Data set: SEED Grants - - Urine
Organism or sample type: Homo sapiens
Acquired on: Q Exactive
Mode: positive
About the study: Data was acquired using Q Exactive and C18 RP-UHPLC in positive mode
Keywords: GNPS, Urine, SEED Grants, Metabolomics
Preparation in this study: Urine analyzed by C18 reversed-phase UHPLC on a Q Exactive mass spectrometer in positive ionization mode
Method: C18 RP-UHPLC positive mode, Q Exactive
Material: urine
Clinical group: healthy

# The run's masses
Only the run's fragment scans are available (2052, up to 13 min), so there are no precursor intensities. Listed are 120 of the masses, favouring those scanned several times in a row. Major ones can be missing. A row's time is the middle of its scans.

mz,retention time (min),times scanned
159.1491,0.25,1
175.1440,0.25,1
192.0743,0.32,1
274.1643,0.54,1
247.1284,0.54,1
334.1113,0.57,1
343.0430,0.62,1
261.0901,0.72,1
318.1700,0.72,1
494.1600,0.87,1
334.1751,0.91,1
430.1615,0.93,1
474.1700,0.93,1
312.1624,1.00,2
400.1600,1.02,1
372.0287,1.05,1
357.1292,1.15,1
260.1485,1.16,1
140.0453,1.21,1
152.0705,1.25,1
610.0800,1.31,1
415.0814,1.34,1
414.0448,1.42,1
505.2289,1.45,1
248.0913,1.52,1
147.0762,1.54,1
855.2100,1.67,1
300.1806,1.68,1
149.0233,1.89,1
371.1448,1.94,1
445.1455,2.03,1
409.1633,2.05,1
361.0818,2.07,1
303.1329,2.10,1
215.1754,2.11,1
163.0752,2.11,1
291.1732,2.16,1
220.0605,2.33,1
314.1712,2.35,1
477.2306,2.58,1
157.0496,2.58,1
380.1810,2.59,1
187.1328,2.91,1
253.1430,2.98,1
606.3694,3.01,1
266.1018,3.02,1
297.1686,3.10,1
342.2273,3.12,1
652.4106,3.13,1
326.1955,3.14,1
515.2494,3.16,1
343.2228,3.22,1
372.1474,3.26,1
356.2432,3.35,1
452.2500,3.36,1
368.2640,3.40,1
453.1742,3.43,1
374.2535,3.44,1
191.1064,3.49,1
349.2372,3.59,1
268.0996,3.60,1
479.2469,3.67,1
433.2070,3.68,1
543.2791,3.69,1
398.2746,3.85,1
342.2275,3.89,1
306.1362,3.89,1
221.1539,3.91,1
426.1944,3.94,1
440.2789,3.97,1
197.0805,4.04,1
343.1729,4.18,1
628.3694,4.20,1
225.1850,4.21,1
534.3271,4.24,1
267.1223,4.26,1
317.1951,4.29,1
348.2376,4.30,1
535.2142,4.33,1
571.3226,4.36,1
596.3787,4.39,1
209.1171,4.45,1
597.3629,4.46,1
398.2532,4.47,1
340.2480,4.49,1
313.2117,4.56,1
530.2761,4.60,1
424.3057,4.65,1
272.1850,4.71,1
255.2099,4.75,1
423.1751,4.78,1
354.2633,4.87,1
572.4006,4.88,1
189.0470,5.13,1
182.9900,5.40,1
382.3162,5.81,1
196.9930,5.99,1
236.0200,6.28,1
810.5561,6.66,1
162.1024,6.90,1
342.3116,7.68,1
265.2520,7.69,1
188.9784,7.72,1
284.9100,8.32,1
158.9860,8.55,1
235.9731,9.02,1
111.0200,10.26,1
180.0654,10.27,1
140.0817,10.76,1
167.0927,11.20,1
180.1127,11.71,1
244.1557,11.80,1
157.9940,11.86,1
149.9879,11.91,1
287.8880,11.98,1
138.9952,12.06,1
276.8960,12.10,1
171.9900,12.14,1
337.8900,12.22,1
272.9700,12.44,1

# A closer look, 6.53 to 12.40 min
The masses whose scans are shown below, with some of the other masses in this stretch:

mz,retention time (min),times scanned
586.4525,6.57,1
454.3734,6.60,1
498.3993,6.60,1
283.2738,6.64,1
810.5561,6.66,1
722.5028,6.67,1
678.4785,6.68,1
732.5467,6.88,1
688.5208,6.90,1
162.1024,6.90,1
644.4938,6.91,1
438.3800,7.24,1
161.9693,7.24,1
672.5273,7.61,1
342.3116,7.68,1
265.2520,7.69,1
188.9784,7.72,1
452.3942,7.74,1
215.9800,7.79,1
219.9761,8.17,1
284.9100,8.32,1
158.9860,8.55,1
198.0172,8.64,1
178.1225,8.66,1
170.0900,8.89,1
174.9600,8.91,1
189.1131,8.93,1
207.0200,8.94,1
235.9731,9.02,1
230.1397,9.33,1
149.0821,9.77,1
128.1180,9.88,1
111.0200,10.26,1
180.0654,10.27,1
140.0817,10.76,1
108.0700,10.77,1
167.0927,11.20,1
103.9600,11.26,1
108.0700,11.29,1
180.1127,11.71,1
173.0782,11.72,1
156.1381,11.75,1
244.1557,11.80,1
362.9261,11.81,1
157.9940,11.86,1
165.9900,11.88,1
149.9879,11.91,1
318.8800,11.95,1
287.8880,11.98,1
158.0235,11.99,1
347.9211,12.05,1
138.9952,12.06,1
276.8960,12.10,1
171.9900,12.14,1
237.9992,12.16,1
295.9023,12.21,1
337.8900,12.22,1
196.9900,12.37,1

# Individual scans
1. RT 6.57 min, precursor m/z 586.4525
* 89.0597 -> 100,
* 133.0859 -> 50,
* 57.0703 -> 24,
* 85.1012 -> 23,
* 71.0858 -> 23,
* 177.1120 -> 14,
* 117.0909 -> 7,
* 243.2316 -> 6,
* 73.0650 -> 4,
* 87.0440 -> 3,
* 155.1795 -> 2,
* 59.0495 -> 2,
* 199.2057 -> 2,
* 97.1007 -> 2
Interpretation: Tentatively CCCCCCCCCCCOCCOCCOCCOCCOCCOCCOCCOCCOCCO or a related isomer (C29H60O10, [M+NH4]+). (p = 0.61). Likely class: Organooxygen compounds.
Peaks: 243.2316 C15H31O2+; 177.1120 C8H17O4+; 133.0859 C6H13O3+; 117.0909 C6H13O2+; 89.0597 C4H9O2+; 85.1012 C6H13+; 71.0858 C5H11+; 57.0703 C4H9+

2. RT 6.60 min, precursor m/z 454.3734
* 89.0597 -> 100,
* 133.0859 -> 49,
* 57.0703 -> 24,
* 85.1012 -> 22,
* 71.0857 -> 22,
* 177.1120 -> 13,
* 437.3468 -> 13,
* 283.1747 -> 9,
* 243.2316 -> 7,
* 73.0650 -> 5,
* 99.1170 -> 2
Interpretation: Tentatively CCCCCCCCCCCOCCOCCOCCOCCOCCOCCO or a related isomer (C23H48O7, [M+NH4]+). (p = 0.67). Likely class: Organooxygen compounds.
Peaks: 437.3468 C23H49O7+ (loss of NH3); 283.1747 C12H27O7+ (loss of C11H25N); 243.2316 C15H31O2+; 177.1120 C8H17O4+; 133.0859 C6H13O3+; 89.0597 C4H9O2+; 85.1012 C6H13+; 73.0650 C4H9O+; 71.0857 C5H11+; 57.0703 C4H9+

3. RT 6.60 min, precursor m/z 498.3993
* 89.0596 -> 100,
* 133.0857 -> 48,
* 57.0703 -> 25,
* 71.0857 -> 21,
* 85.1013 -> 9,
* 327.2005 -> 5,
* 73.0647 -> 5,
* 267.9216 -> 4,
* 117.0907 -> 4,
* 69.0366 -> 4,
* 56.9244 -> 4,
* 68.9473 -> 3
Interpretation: Tentatively CCCCCCCCCCCOCCOCCOCCOCCOCCOCCOCCO or a related isomer (C25H52O8, [M+NH4]+). (p = 0.69). Likely class: Organooxygen compounds.
Peaks: 327.2005 C14H31O8+ (loss of C11H25N); 133.0857 C6H13O3+; 89.0596 C4H9O2+; 85.1013 C6H13+; 73.0647 C4H9O+; 71.0857 C5H11+; 57.0703 C4H9+

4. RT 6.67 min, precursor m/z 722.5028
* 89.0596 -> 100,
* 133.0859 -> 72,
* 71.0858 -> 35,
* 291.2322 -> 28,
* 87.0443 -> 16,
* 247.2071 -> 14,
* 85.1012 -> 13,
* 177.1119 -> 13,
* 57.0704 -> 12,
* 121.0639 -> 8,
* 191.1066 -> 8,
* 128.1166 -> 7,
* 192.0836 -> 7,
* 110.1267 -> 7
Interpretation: Tentatively CCCCCCCCCc1ccc(OCCOCCOCCOCCOCCOCCOCCOCCOCCOCCOCCO)cc1 or a related isomer (C37H68O12, [M+NH4]+). (p = 0.52). Likely class: Phenol ethers.
Chance of each structure for C37H68O12 [M+NH4]+: CCCCCCCCCc1ccc(OCCOCCOCCOCCOCCOCCOCCOCCOCCOCCOCCO)cc1 (37%); CCCCCCC(C)(C)c1ccc(OCCOCCOCCOCCOCCOCCOCCOCCOCCOCCOCCO)cc1 (11%); CCC(C)CCC(CC)c1ccc(OCCOCCOCCOCCOCCOCCOCCOCCOCCOCCOCCO)cc1 (6%); something else (46%)
Peaks: 291.2322 C19H31O2+; 191.1066 C12H15O2+; 177.1119 C8H17O4+; 133.0859 C6H13O3+; 121.0639 C8H9O+; 89.0596 C4H9O2+; 87.0443 C4H7O2+; 85.1012 C6H13+; 71.0858 C5H11+; 57.0704 C4H9+

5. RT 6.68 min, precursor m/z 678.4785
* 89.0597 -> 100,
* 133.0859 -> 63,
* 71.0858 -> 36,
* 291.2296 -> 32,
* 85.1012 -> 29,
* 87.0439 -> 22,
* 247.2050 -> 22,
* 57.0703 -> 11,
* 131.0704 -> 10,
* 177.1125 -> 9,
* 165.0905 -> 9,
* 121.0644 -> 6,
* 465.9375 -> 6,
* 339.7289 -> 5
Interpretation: C35H68NO11+; most likely C35H64O11 as [M+NH4]+. No structure assigned. (p = 0.98). Likely class: Phenol ethers.
Chance of each structure for C35H64O11 [M+NH4]+: CCCCCCCCCc1ccc(OCCOCCOCCOCCOCCOCCOCCOCCOCCOCCO)cc1 (29%); CCCCCCC(C)(C)c1ccc(OCCOCCOCCOCCOCCOCCOCCOCCOCCOCCO)cc1 (14%); CC(C)C(C)CC(C)(C)c1ccc(OCCOCCOCCOCCOCCOCCOCCOCCOCCOCCO)cc1 (6%); CC(C)CCCCCCc1ccc(OCCOCCOCCOCCOCCOCCOCCOCCOCCOCCO)cc1 (3%); something else (48%)
Peaks: 247.2050 C17H27O+; 177.1125 C8H17O4+; 165.0905 C10H13O2+; 133.0859 C6H13O3+; 131.0704 C6H11O3+; 121.0644 C8H9O+; 89.0597 C4H9O2+; 87.0439 C4H7O2+; 85.1012 C6H13+; 71.0858 C5H11+; 57.0703 C4H9+

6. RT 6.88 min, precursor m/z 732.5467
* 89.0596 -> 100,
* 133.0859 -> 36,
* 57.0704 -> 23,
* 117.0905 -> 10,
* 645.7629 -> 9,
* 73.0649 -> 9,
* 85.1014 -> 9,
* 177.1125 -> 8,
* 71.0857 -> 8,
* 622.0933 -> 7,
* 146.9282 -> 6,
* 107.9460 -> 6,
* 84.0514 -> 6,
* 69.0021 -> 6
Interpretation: Tentatively CCCCCCCCCCCCOCCOCCOCCOCCOCCOCCOCCOCCOCCOCCOCCOCCO or a related isomer (C36H74O13, [M+NH4]+). (p = 0.54). Likely class: Organooxygen compounds.
Peaks: 177.1125 C8H17O4+; 133.0859 C6H13O3+; 117.0905 C6H13O2+; 89.0596 C4H9O2+; 85.1014 C6H13+; 73.0649 C4H9O+; 71.0857 C5H11+; 57.0704 C4H9+

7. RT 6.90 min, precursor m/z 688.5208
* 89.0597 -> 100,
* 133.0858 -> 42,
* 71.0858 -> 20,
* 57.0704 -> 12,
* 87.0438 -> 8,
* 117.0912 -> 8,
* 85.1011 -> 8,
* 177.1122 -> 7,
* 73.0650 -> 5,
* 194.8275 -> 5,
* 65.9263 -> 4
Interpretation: Tentatively CCCCCCCCCCCCOCCOCCOCCOCCOCCOCCOCCOCCOCCOCCOCCO or a related isomer (C34H70O12, [M+NH4]+). (p = 0.57). Likely class: Organooxygen compounds.
Peaks: 177.1122 C8H17O4+; 133.0858 C6H13O3+; 117.0912 C6H13O2+; 89.0597 C4H9O2+; 87.0438 C4H7O2+; 85.1011 C6H13+; 73.0650 C4H9O+; 71.0858 C5H11+; 57.0704 C4H9+

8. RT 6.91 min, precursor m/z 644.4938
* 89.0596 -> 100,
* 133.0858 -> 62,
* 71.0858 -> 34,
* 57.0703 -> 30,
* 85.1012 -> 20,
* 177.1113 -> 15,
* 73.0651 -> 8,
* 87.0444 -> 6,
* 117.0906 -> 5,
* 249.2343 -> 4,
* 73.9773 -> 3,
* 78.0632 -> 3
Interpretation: Tentatively CCCCCCCCCCCCOCCOCCOCCOCCOCCOCCOCCOCCOCCOCCO or a related isomer (C32H66O11, [M+NH4]+). (p = 0.53). Likely class: Organooxygen compounds.
Peaks: 177.1113 C8H17O4+; 133.0858 C6H13O3+; 117.0906 C6H13O2+; 89.0596 C4H9O2+; 87.0444 C4H7O2+; 85.1012 C6H13+; 73.0651 C4H9O+; 71.0858 C5H11+; 57.0703 C4H9+

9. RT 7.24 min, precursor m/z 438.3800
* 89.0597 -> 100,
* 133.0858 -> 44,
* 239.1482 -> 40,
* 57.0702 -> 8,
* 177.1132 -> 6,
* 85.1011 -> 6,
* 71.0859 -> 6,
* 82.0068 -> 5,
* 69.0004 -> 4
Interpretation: C23H52NO6+; most likely C23H48O6 as [M+NH4]+. No structure assigned. (p = 0.89). Likely class: Organooxygen compounds.
Chance of each structure for C23H48O6 [M+NH4]+: 2-[2-[2-[2-(2-tridecoxyethoxy)ethoxy]ethoxy]ethoxy]ethanol, CCCCCCCCCCCCCOCCOCCOCCOCCOCCO (13%); CCCCCCCCCCCC(C)OCCOCCOCCOCCOCCO (in silico) (8%); CCCCCCCC(CCCCC)OCCOCCOCCOCCOCCO (3%); something else (76%)
Peaks: 239.1482 C10H23O6+ (loss of C13H29N); 85.1011 C6H13+; 71.0859 C5H11+; 57.0702 C4H9+

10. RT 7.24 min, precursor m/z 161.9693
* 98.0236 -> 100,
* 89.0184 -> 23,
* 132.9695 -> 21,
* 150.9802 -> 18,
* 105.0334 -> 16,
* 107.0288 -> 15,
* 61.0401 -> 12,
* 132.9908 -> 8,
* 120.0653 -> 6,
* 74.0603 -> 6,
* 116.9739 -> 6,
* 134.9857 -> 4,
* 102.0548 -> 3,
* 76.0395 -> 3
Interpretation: No formula scored well. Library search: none.

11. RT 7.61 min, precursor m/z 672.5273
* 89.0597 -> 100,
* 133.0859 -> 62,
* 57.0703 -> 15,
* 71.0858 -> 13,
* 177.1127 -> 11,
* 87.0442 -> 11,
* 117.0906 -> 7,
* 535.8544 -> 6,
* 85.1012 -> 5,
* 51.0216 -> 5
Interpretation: Tentatively CCCCCCCCCCCCCCOCCOCCOCCOCCOCCOCCOCCOCCOCCOCCO or a related isomer (C34H70O11, [M+NH4]+). (p = 0.59). Likely class: Organooxygen compounds.
Peaks: 177.1127 C8H17O4+; 133.0859 C6H13O3+; 117.0906 C6H13O2+; 89.0597 C4H9O2+; 87.0442 C4H7O2+; 85.1012 C6H13+; 71.0858 C5H11+; 57.0703 C4H9+

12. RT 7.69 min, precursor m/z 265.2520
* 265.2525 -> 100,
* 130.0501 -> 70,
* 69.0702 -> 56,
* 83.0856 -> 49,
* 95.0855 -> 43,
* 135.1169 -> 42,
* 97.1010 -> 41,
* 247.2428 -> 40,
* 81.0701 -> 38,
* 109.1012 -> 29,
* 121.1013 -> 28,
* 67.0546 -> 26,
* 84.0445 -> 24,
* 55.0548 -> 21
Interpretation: The ion is C18H33O+. (p = 1.00).
Peaks: 265.2525 C18H33O+ (precursor); 247.2428 C18H31+ (loss of H2O); 135.1169 C10H15+ (loss of C8H18O); 121.1013 C9H13+ (loss of C9H20O); 109.1012 C8H13+ (loss of C10H20O); 97.1010 C7H13+ (loss of C11H20O); 95.0855 C7H11+ (loss of C11H22O); 83.0856 C6H11+ (loss of C12H22O); 81.0701 C6H9+ (loss of C12H24O); 69.0702 C5H9+ (loss of C13H24O); 67.0546 C5H7+ (loss of C13H26O); 55.0548 C4H7+

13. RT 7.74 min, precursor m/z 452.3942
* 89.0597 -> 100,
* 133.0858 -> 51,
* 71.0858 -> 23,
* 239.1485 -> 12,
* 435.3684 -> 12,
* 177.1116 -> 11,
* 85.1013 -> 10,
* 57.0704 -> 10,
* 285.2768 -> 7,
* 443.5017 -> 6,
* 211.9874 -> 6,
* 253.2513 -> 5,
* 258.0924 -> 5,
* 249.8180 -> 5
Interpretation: Tentatively CCCCCCCCCCCCCCOCCOCCOCCOCCOCCO or a related isomer (C24H50O6, [M+NH4]+). (p = 0.53). Likely class: Organooxygen compounds.
Peaks: 435.3684 C24H51O6+ (loss of NH3); 239.1485 C10H23O6+; 85.1013 C6H13+; 71.0858 C5H11+; 57.0704 C4H9+

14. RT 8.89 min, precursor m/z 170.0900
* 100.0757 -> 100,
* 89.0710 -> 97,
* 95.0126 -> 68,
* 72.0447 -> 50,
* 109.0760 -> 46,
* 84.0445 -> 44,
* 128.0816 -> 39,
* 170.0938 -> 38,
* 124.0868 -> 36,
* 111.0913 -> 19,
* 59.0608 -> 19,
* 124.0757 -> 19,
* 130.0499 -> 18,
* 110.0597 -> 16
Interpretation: Fragments with one fitting formula: 128.0816 C5H10N3O+, 111.0913 C6H11N2+, 100.0757 C5H10NO+, 89.0710 C3H9N2O+, 72.0447 C3H6NO+, 59.0608 C2H7N2+. No formula scored well. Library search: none.

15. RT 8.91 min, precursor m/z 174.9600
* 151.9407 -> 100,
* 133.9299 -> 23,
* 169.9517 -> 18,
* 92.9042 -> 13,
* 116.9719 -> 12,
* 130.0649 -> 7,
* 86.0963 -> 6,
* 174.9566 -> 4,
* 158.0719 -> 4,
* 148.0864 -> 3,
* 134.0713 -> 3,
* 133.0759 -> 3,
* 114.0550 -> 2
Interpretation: Reads as inorganic or metal-containing ion. (p = 0.80)

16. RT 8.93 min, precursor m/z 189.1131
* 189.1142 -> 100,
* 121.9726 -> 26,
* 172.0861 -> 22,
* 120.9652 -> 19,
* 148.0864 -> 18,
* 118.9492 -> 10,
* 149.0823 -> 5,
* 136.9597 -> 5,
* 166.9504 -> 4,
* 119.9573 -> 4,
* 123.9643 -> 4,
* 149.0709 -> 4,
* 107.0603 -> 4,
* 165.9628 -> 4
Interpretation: Reads as inorganic or metal-containing ion. (p = 0.80)

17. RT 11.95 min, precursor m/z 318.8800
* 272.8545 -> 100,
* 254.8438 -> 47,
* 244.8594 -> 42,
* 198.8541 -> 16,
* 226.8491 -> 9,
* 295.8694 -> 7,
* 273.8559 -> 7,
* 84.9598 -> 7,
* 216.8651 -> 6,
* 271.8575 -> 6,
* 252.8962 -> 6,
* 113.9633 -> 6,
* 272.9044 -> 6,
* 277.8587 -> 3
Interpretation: Reads as inorganic or metal-containing ion. (p = 0.80)

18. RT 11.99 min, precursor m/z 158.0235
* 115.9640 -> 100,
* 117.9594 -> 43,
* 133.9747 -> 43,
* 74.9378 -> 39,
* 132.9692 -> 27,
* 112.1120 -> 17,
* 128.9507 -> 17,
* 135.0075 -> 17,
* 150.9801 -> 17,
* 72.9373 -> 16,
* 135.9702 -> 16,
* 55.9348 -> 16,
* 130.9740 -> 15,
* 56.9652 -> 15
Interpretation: Reads as inorganic or metal-containing ion. (p = 0.80)

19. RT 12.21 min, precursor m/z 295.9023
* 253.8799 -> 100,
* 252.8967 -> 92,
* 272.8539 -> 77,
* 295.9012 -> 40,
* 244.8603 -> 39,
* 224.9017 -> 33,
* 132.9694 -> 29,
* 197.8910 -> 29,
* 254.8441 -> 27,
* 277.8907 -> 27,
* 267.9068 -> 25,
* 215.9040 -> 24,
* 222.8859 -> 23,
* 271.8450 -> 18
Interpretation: Reads as inorganic or metal-containing ion. (p = 0.80)

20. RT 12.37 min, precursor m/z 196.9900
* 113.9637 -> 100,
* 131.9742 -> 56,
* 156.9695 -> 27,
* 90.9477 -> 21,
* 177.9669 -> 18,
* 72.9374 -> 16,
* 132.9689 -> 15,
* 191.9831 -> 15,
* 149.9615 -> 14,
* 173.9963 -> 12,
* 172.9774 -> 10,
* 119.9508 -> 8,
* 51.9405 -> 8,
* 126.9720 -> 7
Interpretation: Reads as inorganic or metal-containing ion. (p = 0.80)

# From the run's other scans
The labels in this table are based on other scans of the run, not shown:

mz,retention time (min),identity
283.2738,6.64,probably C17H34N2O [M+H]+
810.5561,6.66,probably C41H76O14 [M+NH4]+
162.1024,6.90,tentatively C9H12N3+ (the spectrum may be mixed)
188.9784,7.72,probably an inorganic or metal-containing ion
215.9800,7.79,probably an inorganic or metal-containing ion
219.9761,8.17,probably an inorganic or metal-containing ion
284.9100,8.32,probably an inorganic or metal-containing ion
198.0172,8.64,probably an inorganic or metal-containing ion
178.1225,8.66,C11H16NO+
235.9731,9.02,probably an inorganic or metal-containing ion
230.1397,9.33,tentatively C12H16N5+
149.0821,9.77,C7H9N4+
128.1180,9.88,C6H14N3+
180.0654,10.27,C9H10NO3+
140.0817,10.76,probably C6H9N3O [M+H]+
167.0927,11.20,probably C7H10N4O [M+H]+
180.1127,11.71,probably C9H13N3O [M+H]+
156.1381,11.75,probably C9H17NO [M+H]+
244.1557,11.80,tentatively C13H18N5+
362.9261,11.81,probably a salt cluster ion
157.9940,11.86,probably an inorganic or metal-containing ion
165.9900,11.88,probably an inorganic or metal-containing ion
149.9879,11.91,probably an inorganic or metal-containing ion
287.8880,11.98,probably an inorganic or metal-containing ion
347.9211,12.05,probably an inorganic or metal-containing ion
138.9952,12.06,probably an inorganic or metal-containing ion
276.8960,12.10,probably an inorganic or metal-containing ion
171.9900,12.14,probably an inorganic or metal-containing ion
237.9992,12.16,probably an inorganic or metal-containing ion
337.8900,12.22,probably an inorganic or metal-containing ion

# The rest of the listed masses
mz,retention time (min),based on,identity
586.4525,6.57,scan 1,"tentatively CCCCCCCCCCCOCCOCCOCCOCCOCCOCCOCCOCCOCCO or an isomer, C29H60O10 [M+NH4]+, usually a lab contaminant"
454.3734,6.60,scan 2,"tentatively CCCCCCCCCCCOCCOCCOCCOCCOCCOCCO or an isomer, C23H48O7 [M+NH4]+, usually a lab contaminant"
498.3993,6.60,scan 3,"tentatively CCCCCCCCCCCOCCOCCOCCOCCOCCOCCOCCO or an isomer, C25H52O8 [M+NH4]+, usually a lab contaminant"
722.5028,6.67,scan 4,"tentatively CCCCCCCCCc1ccc(OCCOCCOCCOCCOCCOCCOCCOCCOCCOCCOCCO)cc1 or an isomer, C37H68O12 [M+NH4]+, usually a lab contaminant"
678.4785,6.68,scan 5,probably C35H64O11 [M+NH4]+
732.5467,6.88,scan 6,"tentatively CCCCCCCCCCCCOCCOCCOCCOCCOCCOCCOCCOCCOCCOCCOCCOCCO or an isomer, C36H74O13 [M+NH4]+, usually a lab contaminant"
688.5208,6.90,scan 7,"tentatively CCCCCCCCCCCCOCCOCCOCCOCCOCCOCCOCCOCCOCCOCCOCCO or an isomer, C34H70O12 [M+NH4]+, usually a lab contaminant"
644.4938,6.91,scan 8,"tentatively CCCCCCCCCCCCOCCOCCOCCOCCOCCOCCOCCOCCOCCOCCO or an isomer, C32H66O11 [M+NH4]+, usually a lab contaminant"
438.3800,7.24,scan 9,probably C23H48O6 [M+NH4]+
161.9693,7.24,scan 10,no label
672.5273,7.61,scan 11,"tentatively CCCCCCCCCCCCCCOCCOCCOCCOCCOCCOCCOCCOCCOCCOCCO or an isomer, C34H70O11 [M+NH4]+, usually a lab contaminant"
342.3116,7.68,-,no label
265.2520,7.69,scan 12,C18H33O+
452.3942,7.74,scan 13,"tentatively CCCCCCCCCCCCCCOCCOCCOCCOCCOCCO or an isomer, C24H50O6 [M+NH4]+, usually a lab contaminant"
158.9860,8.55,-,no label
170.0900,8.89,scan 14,no label
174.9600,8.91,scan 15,probably an inorganic or metal-containing ion
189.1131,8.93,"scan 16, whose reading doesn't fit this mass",no label
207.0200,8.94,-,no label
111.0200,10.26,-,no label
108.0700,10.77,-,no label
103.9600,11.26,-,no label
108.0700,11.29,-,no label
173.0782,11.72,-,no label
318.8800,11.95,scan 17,probably an inorganic or metal-containing ion
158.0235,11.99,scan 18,probably an inorganic or metal-containing ion
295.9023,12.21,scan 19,probably an inorganic or metal-containing ion
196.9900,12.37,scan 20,probably an inorganic or metal-containing ion